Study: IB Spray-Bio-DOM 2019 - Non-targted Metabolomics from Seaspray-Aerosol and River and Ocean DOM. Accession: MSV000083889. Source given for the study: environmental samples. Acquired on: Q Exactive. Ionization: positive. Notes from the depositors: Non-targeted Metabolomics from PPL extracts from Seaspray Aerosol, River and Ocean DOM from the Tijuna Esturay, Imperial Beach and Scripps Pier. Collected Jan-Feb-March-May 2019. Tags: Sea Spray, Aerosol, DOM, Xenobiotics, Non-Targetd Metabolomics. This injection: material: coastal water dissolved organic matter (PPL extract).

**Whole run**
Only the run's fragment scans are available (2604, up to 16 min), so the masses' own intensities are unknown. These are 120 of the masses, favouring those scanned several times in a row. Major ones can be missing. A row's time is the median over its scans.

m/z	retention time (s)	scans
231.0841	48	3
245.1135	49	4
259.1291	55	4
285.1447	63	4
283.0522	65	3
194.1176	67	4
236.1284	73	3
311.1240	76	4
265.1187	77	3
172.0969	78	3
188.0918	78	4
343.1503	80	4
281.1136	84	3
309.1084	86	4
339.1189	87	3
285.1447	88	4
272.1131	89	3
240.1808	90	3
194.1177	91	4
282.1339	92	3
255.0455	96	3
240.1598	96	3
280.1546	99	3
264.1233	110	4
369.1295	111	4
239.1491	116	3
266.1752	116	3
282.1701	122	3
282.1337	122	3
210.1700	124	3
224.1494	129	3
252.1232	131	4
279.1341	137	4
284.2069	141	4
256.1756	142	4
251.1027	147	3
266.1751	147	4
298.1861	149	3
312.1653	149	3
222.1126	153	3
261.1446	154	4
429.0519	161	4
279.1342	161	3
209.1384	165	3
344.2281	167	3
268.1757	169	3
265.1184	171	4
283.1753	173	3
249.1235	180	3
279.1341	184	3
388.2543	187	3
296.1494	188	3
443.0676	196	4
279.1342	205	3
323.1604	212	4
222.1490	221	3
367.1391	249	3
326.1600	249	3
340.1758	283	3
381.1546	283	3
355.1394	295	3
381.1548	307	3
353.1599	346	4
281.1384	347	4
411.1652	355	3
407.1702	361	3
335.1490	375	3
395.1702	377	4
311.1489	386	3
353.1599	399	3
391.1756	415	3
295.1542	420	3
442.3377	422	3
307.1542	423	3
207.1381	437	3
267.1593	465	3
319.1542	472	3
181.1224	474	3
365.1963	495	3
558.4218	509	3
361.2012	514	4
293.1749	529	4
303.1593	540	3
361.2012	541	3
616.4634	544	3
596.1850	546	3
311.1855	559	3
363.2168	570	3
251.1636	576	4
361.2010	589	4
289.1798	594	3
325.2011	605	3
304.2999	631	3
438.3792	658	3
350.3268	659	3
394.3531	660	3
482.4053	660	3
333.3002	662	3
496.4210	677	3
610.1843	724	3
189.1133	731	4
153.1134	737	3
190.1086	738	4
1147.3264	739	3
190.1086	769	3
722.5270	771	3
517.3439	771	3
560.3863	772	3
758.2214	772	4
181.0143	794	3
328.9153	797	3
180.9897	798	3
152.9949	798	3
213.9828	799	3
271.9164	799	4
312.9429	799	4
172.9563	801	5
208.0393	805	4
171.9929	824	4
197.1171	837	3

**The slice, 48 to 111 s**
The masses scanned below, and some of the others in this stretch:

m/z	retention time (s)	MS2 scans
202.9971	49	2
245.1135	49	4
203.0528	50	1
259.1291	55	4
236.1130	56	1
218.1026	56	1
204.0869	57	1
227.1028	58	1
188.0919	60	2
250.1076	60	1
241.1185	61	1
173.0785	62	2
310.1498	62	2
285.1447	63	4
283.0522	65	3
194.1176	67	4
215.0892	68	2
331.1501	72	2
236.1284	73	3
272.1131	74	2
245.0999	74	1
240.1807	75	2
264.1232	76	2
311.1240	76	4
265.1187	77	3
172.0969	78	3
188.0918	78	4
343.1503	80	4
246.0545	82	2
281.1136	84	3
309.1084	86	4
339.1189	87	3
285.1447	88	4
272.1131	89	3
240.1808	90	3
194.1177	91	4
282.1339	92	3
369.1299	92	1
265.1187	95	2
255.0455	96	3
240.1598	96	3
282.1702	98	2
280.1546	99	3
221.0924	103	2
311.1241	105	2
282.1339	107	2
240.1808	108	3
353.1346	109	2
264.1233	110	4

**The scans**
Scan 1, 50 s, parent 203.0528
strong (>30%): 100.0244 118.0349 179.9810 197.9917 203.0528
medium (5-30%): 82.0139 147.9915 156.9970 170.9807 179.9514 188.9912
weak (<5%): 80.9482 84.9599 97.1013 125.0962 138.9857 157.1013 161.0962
Best ion formula, uncertain: C6H12NaO6+. This scan alone may not settle the call. Some main peaks are unassigned, so the spectrum may be mixed.

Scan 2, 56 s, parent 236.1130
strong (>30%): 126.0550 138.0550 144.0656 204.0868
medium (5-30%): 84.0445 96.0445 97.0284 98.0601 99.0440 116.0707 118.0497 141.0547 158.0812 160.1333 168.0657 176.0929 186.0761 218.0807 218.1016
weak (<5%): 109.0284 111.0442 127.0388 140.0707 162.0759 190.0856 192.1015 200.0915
Likely Methyl 2-acetamido-2-deoxy-glucopyranoside, COC1OC(CO)C(O)C(O)C1NC(C)=O or a close isomer (C9H17NO6, [M+H]+). (p = 0.77).
Peak assignments:
84.0445 C4H6NO+ (loss of C5H12O5)
96.0445 C5H6NO+
97.0284 C5H5O2+
98.0601 C5H8NO+ (loss of C4H10O5)
99.0440 C5H7O2+ (loss of C4H11NO4)
116.0707 C5H10NO2+ (loss of C4H8O4)
118.0497 C4H8NO3+ (loss of C5H10O3)
126.0550 C6H8NO2+
127.0388 C6H7O3+
138.0550 C7H8NO2+
140.0707 C7H10NO2+
141.0547 C7H9O3+
144.0656 C6H10NO3+ (loss of C3H8O3)
158.0812 C7H12NO3+ (loss of C2H6O3)
168.0657 C8H10NO3+
186.0761 C8H12NO4+
200.0915 C9H14NO4+ (loss of 2 H2O)
204.0868 C8H14NO5+ (loss of CH4O)
218.1016 C9H16NO5+ (loss of H2O)

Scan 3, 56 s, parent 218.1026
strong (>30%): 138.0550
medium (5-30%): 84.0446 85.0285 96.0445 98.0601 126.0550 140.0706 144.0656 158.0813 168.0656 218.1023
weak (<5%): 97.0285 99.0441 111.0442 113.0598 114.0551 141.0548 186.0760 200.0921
Appears at about the same time as scan 2, and the two masses fit one molecule, C9H17NO6, as [M+H]+ there and [M+H-H2O]+ here. The ion is then C9H16NO5+.
Peak assignments:
84.0446 C4H6NO+ (loss of C5H10O4)
85.0285 C4H5O2+ (loss of C5H11NO3)
96.0445 C5H6NO+ (loss of C4H10O4)
97.0285 C5H5O2+ (loss of C4H11NO3)
98.0601 C5H8NO+ (loss of C4H8O4)
99.0441 C5H7O2+ (loss of C4H9NO3)
126.0550 C6H8NO2+ (loss of C3H8O3)
138.0550 C7H8NO2+
140.0706 C7H10NO2+ (loss of C2H6O3)
144.0656 C6H10NO3+ (loss of C3H6O2)
158.0813 C7H12NO3+ (loss of C2H4O2)
168.0656 C8H10NO3+
200.0921 C9H14NO4+ (loss of H2O)
218.1023 precursor

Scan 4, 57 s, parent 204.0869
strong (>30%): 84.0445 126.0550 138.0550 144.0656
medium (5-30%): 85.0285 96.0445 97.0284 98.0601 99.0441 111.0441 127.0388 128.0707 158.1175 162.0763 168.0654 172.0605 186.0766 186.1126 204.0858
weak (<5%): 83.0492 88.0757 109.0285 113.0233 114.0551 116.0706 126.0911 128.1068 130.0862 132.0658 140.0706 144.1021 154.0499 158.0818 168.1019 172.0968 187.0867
The ion is C8H14NO5+. May be an in-source fragment. (p = 1.00).
Peak assignments:
83.0492 C5H7O+ (loss of C3H7NO4)
84.0445 C4H6NO+ (loss of C4H8O4)
85.0285 C4H5O2+ (loss of C4H9NO3)
88.0757 C4H10NO+ (loss of C4H4O4)
96.0445 C5H6NO+ (loss of C3H8O4)
97.0284 C5H5O2+ (loss of C3H9NO3)
98.0601 C5H8NO+ (loss of C3H6O4)
99.0441 C5H7O2+ (loss of C3H7NO3)
111.0441 C6H7O2+ (loss of C2H7NO3)
114.0551 C5H8NO2+ (loss of C3H6O3)
126.0550 C6H8NO2+ (loss of C2H6O3)
127.0388 C6H7O3+ (loss of C2H7NO2)
128.0707 C6H10NO2+ (loss of C2H4O3)
130.0862 C6H12NO2+ (loss of C2H2O3)
138.0550 C7H8NO2+
140.0706 C7H10NO2+ (loss of CH2O2 + H2O)
144.0656 C6H10NO3+ (loss of C2H4O2)
154.0499 C7H8NO3+
162.0763 C6H12NO4+ (loss of C2H2O)
168.0654 C8H10NO3+ (loss of 2 H2O)
172.0605 C7H10NO4+ (loss of CH4O)
186.0766 C8H12NO4+ (loss of H2O)
204.0858 precursor

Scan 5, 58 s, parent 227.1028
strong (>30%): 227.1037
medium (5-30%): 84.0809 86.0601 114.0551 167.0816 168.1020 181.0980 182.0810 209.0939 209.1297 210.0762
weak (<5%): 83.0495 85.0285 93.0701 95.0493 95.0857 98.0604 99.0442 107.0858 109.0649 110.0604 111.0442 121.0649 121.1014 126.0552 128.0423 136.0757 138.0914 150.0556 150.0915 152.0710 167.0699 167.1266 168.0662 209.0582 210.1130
C10H15N2O4+; most likely C10H14N2O4 as [M+H]+. No structure assigned. (p = 0.83).
Peak assignments:
83.0495 C5H7O+ (loss of C5H8N2O3)
84.0809 C5H10N+ (loss of C5H5NO4)
85.0285 C4H5O2+ (loss of C6H10N2O2)
86.0601 C4H8NO+ (loss of C6H7NO3)
93.0701 C7H9+ (loss of C3H6N2O4)
95.0493 C6H7O+ (loss of C4H8N2O3)
95.0857 C7H11+ (loss of C3H4N2O4)
98.0604 C5H8NO+ (loss of C5H7NO3)
99.0442 C5H7O2+ (loss of C5H8N2O2)
107.0858 C8H11+ (loss of C2H4N2O4)
109.0649 C7H9O+ (loss of C3H6N2O3)
110.0604 C6H8NO+ (loss of C4H7NO3)
111.0442 C6H7O2+ (loss of C4H8N2O2)
114.0551 C5H8NO2+ (loss of C5H7NO2)
121.0649 C8H9O+ (loss of C2H6N2O3)
121.1014 C9H13+ (loss of CH2N2O4)
126.0552 C6H8NO2+ (loss of C4H7NO2)
136.0757 C8H10NO+ (loss of C2H5NO3)
138.0914 C8H12NO+ (loss of C2H3NO3)
150.0556 C8H8NO2+ (loss of C2H7NO2)
150.0915 C9H12NO+ (loss of CH3NO3)
152.0710 C8H10NO2+ (loss of C2H5NO2)
167.0699 C9H11O3+ (loss of CH4N2O)
167.0816 C8H11N2O2+ (loss of C2H4O2)
168.0662 C8H10NO3+ (loss of C2H5NO)
168.1020 C9H14NO2+ (loss of CHNO2)
181.0980 C9H13N2O2+ (loss of CH2O2)
182.0810 C9H12NO3+ (loss of CH3NO)
210.0762 C10H12NO4+ (loss of NH3)
227.1037 precursor

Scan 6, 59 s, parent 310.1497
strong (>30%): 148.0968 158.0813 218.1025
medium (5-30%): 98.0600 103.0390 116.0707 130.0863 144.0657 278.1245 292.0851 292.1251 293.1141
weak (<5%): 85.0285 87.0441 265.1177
C12H24NO8+; most likely C12H23NO8 as [M+H]+. No structure assigned. (p = 0.91).
Peak assignments:
87.0441 C4H7O2+
98.0600 C5H8NO+
103.0390 C4H7O3+
116.0707 C5H10NO2+ (loss of C7H14O6)
130.0863 C6H12NO2+ (loss of C6H12O6)
144.0657 C6H10NO3+ (loss of C6H14O5)
148.0968 C6H14NO3+ (loss of C6H10O5)
158.0813 C7H12NO3+ (loss of C5H12O5)
218.1025 C9H16NO5+ (loss of C3H8O3)
278.1245 C11H20NO7+ (loss of CH4O)
Ranked candidates for C12H23NO8 [M+H]+:
COC1OC(CC2(CO)NCC(O)C2O)C(O)C(O)C1O: 7%
COC1OC(CN2CC(O)C(O)C2CO)C(O)C(O)C1O: 5%
none of these: 88%

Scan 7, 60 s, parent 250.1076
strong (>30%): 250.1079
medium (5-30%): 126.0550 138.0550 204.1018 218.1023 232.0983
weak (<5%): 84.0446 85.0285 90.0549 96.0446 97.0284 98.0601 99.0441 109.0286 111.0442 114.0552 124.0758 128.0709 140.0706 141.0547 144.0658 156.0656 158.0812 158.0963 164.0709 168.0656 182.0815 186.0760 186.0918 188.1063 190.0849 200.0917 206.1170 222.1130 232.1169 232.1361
The ion is C13H16NO4+. (p = 0.99).
Peak assignments:
84.0446 C4H6NO+ (loss of C9H10O3)
85.0285 C4H5O2+ (loss of C9H11NO2)
90.0549 C3H8NO2+ (loss of C10H8O2)
96.0446 C5H6NO+ (loss of C8H10O3)
97.0284 C5H5O2+ (loss of C8H11NO2)
98.0601 C5H8NO+ (loss of C8H8O3)
99.0441 C5H7O2+ (loss of C8H9NO2)
109.0286 C6H5O2+ (loss of C7H11NO2)
111.0442 C6H7O2+ (loss of C7H9NO2)
114.0552 C5H8NO2+ (loss of C8H8O2)
124.0758 C7H10NO+ (loss of C6H6O3)
126.0550 C6H8NO2+ (loss of C7H8O2)
128.0709 C6H10NO2+ (loss of C7H6O2)
138.0550 C7H8NO2+ (loss of C6H8O2)
140.0706 C7H10NO2+ (loss of C6H6O2)
141.0547 C7H9O3+ (loss of C6H7NO)
144.0658 C6H10NO3+ (loss of C7H6O)
156.0656 C7H10NO3+ (loss of C6H6O)
158.0812 C7H12NO3+ (loss of C6H4O)
158.0963 C11H12N+ (loss of C2H4O4)
164.0709 C9H10NO2+ (loss of C4H6O2)
168.0656 C8H10NO3+ (loss of C5H6O)
182.0815 C9H12NO3+ (loss of C4H4O)
186.0760 C8H12NO4+ (loss of C5H4)
186.0918 C12H12NO+ (loss of CH2O2 + H2O)
188.1063 C12H14NO+ (loss of CH2O3)
200.0917 C9H14NO4+ (loss of C4H2)
204.1018 C12H14NO2+ (loss of CH2O2)
206.1170 C12H16NO2+ (loss of CO2)
222.1130 C12H16NO3+ (loss of CO)
250.1079 precursor

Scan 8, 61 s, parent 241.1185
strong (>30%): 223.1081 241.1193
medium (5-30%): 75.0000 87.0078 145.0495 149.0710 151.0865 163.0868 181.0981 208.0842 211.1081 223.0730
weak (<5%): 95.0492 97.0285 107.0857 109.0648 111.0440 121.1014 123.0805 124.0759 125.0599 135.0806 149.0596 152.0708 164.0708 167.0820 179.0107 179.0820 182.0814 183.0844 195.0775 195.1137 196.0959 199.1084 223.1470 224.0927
Best ion formula, uncertain: C11H17N2O4+. (p = 0.89).
Peak assignments:
87.0078 C3H3O3+ (loss of C8H14N2O)
95.0492 C6H7O+ (loss of C5H10N2O3)
97.0285 C5H5O2+ (loss of C6H12N2O2)
107.0857 C8H11+ (loss of C3H6N2O4)
109.0648 C7H9O+ (loss of C4H8N2O3)
111.0440 C6H7O2+ (loss of C5H10N2O2)
121.1014 C9H13+ (loss of C2H4N2O4)
123.0805 C8H11O+ (loss of C3H6N2O3)
124.0759 C7H10NO+ (loss of C4H7NO3)
125.0599 C7H9O2+ (loss of C4H8N2O2)
135.0806 C9H11O+ (loss of C2H6N2O3)
145.0495 C6H9O4+ (loss of C5H8N2)
149.0596 C9H9O2+ (loss of C2H8N2O2)
149.0710 C8H9N2O+ (loss of C3H8O3)
151.0865 C8H11N2O+ (loss of C3H6O3)
152.0708 C8H10NO2+ (loss of C3H7NO2)
163.0868 C9H11N2O+ (loss of C2H6O3)
164.0708 C9H10NO2+ (loss of C2H7NO2)
167.0820 C8H11N2O2+ (loss of C3H6O2)
179.0820 C9H11N2O2+ (loss of C2H6O2)
181.0981 C9H13N2O2+ (loss of C2H4O2)
182.0814 C9H12NO3+ (loss of C2H5NO)
195.0775 C9H11N2O3+ (loss of C2H6O)
195.1137 C10H15N2O2+ (loss of CH2O2)
199.1084 C9H15N2O3+ (loss of C2H2O)
208.0842 C10H12N2O3+•
211.1081 C10H15N2O3+ (loss of CH2O)
223.1081 C11H15N2O3+ (loss of H2O)
224.0927 C11H14NO4+ (loss of NH3)
241.1193 precursor

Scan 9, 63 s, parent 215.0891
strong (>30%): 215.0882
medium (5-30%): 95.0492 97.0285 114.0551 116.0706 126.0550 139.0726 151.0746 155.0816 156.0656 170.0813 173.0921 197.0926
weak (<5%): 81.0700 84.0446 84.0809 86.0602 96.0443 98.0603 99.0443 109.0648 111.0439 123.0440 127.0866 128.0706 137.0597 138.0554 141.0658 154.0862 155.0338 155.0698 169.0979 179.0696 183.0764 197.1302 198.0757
Low-mass fragments fit 173.0921 C7H13N2O3+, 170.0813 C8H12NO3+, 169.0979 C8H13N2O2+, 156.0656 C7H10NO3+, 155.0816 C7H11N2O2+, 141.0658 C6H9N2O2+, 138.0554 C7H8NO2+, 98.0603 C5H8NO+, 96.0443 C5H6NO+, 86.0602 C4H8NO+, 84.0809 C5H10N+, 84.0446 C4H6NO+. Possible markers: 84.0446 (glutamate or glutamine fragment). Formula: undetermined. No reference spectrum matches.

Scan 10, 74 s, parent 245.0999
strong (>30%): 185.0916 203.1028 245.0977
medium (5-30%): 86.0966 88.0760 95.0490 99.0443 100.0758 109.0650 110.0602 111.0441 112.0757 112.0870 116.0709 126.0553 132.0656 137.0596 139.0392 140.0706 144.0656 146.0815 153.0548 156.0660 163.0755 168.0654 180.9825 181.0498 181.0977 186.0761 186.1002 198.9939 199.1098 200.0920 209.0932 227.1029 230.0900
Low-mass fragments fit 168.0654 C8H10NO3+, 140.0706 C7H10NO2+, 126.0553 C6H8NO2+, 116.0709 C5H10NO2+, 112.0870 C5H10N3+, 112.0757 C6H10NO+, 110.0602 C6H8NO+, 109.0650 C7H9O+, 100.0758 C5H10NO+, 95.0490 C6H7O+, 88.0760 C4H10NO+, 86.0966 C5H12N+. Formula: undetermined. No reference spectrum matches.

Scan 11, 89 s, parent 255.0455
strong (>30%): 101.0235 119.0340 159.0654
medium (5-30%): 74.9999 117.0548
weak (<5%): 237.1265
Low-mass fragments fit 101.0235 C4H5O3+. Formula: undetermined. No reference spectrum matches.

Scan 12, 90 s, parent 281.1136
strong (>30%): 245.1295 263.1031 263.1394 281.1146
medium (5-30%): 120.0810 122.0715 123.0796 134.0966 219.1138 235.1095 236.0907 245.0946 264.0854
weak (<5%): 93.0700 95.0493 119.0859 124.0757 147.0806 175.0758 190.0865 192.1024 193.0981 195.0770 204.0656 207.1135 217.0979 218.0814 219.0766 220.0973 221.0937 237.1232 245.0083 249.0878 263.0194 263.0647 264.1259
The ion is C13H17N2O5+. This scan alone may not settle the call.

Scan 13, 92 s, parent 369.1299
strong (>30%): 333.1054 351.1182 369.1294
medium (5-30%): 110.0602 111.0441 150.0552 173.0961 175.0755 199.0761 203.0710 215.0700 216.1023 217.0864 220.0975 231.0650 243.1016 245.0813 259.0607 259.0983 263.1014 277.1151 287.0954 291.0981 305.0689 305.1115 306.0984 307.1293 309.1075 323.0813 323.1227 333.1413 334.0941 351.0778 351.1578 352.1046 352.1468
Best ion formula, uncertain: C16H21N2O8+. This scan alone may not settle the call.

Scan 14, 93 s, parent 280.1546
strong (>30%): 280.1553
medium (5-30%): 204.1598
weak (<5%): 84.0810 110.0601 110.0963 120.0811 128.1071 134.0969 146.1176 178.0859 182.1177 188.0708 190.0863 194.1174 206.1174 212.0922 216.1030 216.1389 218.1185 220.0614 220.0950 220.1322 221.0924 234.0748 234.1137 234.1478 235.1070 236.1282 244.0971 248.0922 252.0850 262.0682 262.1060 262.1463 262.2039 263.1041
Best ion formula, uncertain: C15H22NO4+.

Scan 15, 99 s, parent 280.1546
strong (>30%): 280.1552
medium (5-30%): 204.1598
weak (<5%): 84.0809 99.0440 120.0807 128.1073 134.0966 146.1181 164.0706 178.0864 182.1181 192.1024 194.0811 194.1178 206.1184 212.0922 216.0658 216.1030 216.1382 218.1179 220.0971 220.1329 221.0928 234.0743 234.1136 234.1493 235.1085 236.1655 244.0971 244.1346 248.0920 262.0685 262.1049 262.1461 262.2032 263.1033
Best ion formula, uncertain: C15H22NO4+. (p = 0.80).
Peak assignments:
84.0809 C5H10N+ (loss of C10H12O4)
99.0440 C5H7O2+ (loss of C10H15NO2)
120.0807 C8H10N+ (loss of C7H12O4)
128.1073 C7H14NO+ (loss of C8H8O3)
134.0966 C9H12N+ (loss of C6H10O4)
146.1181 C7H16NO2+ (loss of C8H6O2)
164.0706 C9H10NO2+ (loss of C6H12O2)
178.0864 C10H12NO2+ (loss of C5H10O2)
182.1181 C10H16NO2+ (loss of C5H6O2)
192.1024 C11H14NO2+ (loss of C4H8O2)
194.0811 C10H12NO3+ (loss of C5H10O)
194.1178 C11H16NO2+ (loss of C4H6O2)
206.1184 C12H16NO2+ (loss of C3H6O2)
212.0922 C10H14NO4+ (loss of C5H8)
216.1030 C13H14NO2+
216.1382 C14H18NO+ (loss of CH2O2 + H2O)
218.1179 C13H16NO2+ (loss of C2H6O2)
220.0971 C12H14NO3+ (loss of C3H8O)
220.1329 C13H18NO2+ (loss of C2H4O2)
234.1136 C13H16NO3+ (loss of C2H6O)
234.1493 C14H20NO2+ (loss of CH2O2)
236.1655 C14H22NO2+ (loss of CO2)
280.1552 precursor

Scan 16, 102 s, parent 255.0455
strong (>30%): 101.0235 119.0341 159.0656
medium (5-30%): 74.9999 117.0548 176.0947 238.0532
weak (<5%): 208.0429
Low-mass fragments fit 101.0235 C4H5O3+. Formula: undetermined. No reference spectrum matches.

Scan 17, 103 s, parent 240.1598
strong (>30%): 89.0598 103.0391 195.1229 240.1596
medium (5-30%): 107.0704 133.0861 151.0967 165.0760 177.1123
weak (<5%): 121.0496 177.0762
The ion is C13H22NO3+. This scan alone may not settle the call. (p = 0.96).
Peak assignments:
103.0391 C4H7O3+ (loss of C9H15N)
107.0704 C4H11O3+ (loss of C9H11N)
240.1596 precursor

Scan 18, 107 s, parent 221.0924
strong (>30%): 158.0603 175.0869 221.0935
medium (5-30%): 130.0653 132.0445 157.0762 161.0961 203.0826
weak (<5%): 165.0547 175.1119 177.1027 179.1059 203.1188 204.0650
[M+H]+ of C11H12N2O3; best candidate, uncertain: Oxindolylalanine, NC(CC1C(=O)Nc2ccccc21)C(=O)O. (p = 0.62).
Peak assignments:
130.0653 C9H8N+ (loss of C2H5NO3)
132.0445 C8H6NO+ (loss of C3H7NO2)
157.0762 C10H9N2+ (loss of CH2O2 + H2O)
158.0603 C10H8NO+ (loss of CH5NO2)
175.0869 C10H11N2O+ (loss of CH2O2)
177.1027 C10H13N2O+ (loss of CO2)
203.0826 C11H11N2O2+ (loss of H2O)
221.0935 precursor
Ranked candidates for C11H12N2O3 [M+H]+:
Oxindolylalanine, NC(CC1C(=O)Nc2ccccc21)C(=O)O: 62%
O=C(O)C1CC2c3ccccc3NOC2N1: 4%
2-(3-amino-2-oxo-3,4-dihydro-1H-quinolin-4-yl)acetic acid, NC1C(=O)Nc2ccccc2C1CC(=O)O: 4%
O=C(O)C1CC2(O)c3ccccc3NC2N1: 3%
none of these: 27%

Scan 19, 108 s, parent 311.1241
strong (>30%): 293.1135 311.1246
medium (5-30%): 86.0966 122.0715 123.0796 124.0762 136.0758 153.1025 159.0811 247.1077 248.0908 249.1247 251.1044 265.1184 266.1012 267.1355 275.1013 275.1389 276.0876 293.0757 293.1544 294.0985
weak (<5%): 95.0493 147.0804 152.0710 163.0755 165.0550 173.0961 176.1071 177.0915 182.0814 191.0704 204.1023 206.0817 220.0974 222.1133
C14H19N2O6+; most likely C14H18N2O6 as [M+H]+. No structure assigned. (p = 0.72).
Peak assignments:
86.0966 C5H12N+
95.0493 C6H7O+
123.0796 C8H11O+ (loss of C6H8N2O5)
124.0762 C7H10NO+ (loss of C7H9NO5)
136.0758 C8H10NO+ (loss of C6H9NO5)
147.0804 C10H11O+ (loss of C4H8N2O5)
152.0710 C8H10NO2+ (loss of C6H9NO4)
153.1025 C8H13N2O+ (loss of C6H6O5)
159.0811 C11H11O+ (loss of C3H8N2O5)
163.0755 C10H11O2+ (loss of C4H8N2O4)
165.0550 C9H9O3+ (loss of C5H10N2O3)
173.0961 C12H13O+ (loss of C2H6N2O5)
176.1071 C11H14NO+ (loss of C3H5NO5)
177.0915 C11H13O2+ (loss of C3H6N2O4)
182.0814 C9H12NO3+ (loss of C5H7NO3)
191.0704 C11H11O3+ (loss of C3H8N2O3)
204.1023 C12H14NO2+ (loss of C2H5NO4)
206.0817 C11H12NO3+ (loss of C3H7NO3)
220.0974 C12H14NO3+ (loss of C2H5NO3)
222.1133 C12H16NO3+ (loss of C2H3NO3)
247.1077 C13H15N2O3+ (loss of CH2O2 + H2O)
265.1184 C13H17N2O4+ (loss of CH2O2)
276.0876 C14H14NO5+ (loss of H2O + NH3)
293.1135 C14H17N2O5+ (loss of H2O)
311.1246 precursor

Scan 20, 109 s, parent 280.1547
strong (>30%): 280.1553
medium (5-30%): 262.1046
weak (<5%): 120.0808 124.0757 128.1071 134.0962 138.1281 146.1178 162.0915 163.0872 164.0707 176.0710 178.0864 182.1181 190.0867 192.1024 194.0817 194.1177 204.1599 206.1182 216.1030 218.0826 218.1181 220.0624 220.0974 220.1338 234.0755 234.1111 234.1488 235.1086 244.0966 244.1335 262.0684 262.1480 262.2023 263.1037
Best ion formula, uncertain: C15H22NO4+. (p = 0.80).
Peak assignments:
120.0808 C8H10N+ (loss of C7H12O4)
124.0757 C7H10NO+ (loss of C8H12O3)
128.1071 C7H14NO+ (loss of C8H8O3)
134.0962 C9H12N+ (loss of C6H10O4)
138.1281 C9H16N+ (loss of C6H6O4)
146.1178 C7H16NO2+ (loss of C8H6O2)
162.0915 C10H12NO+ (loss of C5H10O3)
164.0707 C9H10NO2+ (loss of C6H12O2)
176.0710 C10H10NO2+ (loss of C5H12O2)
178.0864 C10H12NO2+ (loss of C5H10O2)
182.1181 C10H16NO2+ (loss of C5H6O2)
190.0867 C11H12NO2+ (loss of C4H10O2)
192.1024 C11H14NO2+ (loss of C4H8O2)
194.0817 C10H12NO3+ (loss of C5H10O)
194.1177 C11H16NO2+ (loss of C4H6O2)
206.1182 C12H16NO2+ (loss of C3H6O2)
216.1030 C13H14NO2+
218.1181 C13H16NO2+ (loss of C2H6O2)
220.0974 C12H14NO3+ (loss of C3H8O)
220.1338 C13H18NO2+ (loss of C2H4O2)
234.1488 C14H20NO2+ (loss of CH2O2)
244.1335 C15H18NO2+ (loss of 2 H2O)
280.1553 precursor

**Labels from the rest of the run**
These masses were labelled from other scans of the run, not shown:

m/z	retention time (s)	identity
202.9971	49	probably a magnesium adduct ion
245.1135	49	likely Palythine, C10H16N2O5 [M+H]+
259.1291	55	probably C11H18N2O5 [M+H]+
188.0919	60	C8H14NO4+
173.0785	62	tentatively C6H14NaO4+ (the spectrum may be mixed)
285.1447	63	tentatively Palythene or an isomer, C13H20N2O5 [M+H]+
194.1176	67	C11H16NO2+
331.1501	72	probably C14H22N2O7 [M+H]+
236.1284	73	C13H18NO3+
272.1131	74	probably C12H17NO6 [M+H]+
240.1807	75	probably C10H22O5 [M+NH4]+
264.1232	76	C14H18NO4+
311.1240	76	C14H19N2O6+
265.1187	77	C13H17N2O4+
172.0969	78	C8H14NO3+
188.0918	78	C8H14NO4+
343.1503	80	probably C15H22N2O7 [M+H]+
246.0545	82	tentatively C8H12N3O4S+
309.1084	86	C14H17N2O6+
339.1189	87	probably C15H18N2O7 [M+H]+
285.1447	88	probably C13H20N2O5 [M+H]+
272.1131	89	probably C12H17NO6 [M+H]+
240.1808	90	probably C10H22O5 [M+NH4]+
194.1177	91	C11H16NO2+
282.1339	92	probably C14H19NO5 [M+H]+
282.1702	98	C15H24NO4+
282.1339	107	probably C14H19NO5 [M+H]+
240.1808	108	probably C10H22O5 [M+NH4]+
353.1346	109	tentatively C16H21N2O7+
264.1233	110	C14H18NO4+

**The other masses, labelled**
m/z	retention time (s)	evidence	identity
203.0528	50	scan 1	tentatively C6H12NaO6+ (the spectrum may be mixed)
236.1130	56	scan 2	likely Methyl 2-acetamido-2-deoxy-glucopyranoside or an isomer, C9H17NO6 [M+H]+
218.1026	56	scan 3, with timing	probably [M+H-H2O]+ of the molecule that gives 236.1130 (likely Methyl 2-acetamido-2-deoxy-glucopyranoside or an isomer)
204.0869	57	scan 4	C8H14NO5+
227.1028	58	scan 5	probably C10H14N2O4 [M+H]+
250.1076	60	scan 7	C13H16NO4+
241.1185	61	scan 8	tentatively C11H17N2O4+
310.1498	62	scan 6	probably C12H23NO8 [M+H]+
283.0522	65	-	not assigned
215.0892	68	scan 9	not assigned
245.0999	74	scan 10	not assigned
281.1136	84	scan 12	probably C13H17N2O5+
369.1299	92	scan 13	tentatively C16H21N2O8+
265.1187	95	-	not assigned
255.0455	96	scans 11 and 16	not assigned
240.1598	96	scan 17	probably C13H22NO3+
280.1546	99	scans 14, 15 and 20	tentatively C15H22NO4+
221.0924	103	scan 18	tentatively Oxindolylalanine, C11H12N2O3 [M+H]+
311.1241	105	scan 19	probably C14H18N2O6 [M+H]+

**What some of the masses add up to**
- At 56 s, 2 masses probably come from one molecule, likely Methyl 2-acetamido-2-deoxy-glucopyranoside or an isomer (C9H17NO6): 236.1130 [M+H]+ and 218.1026 [M+H-H2O]+.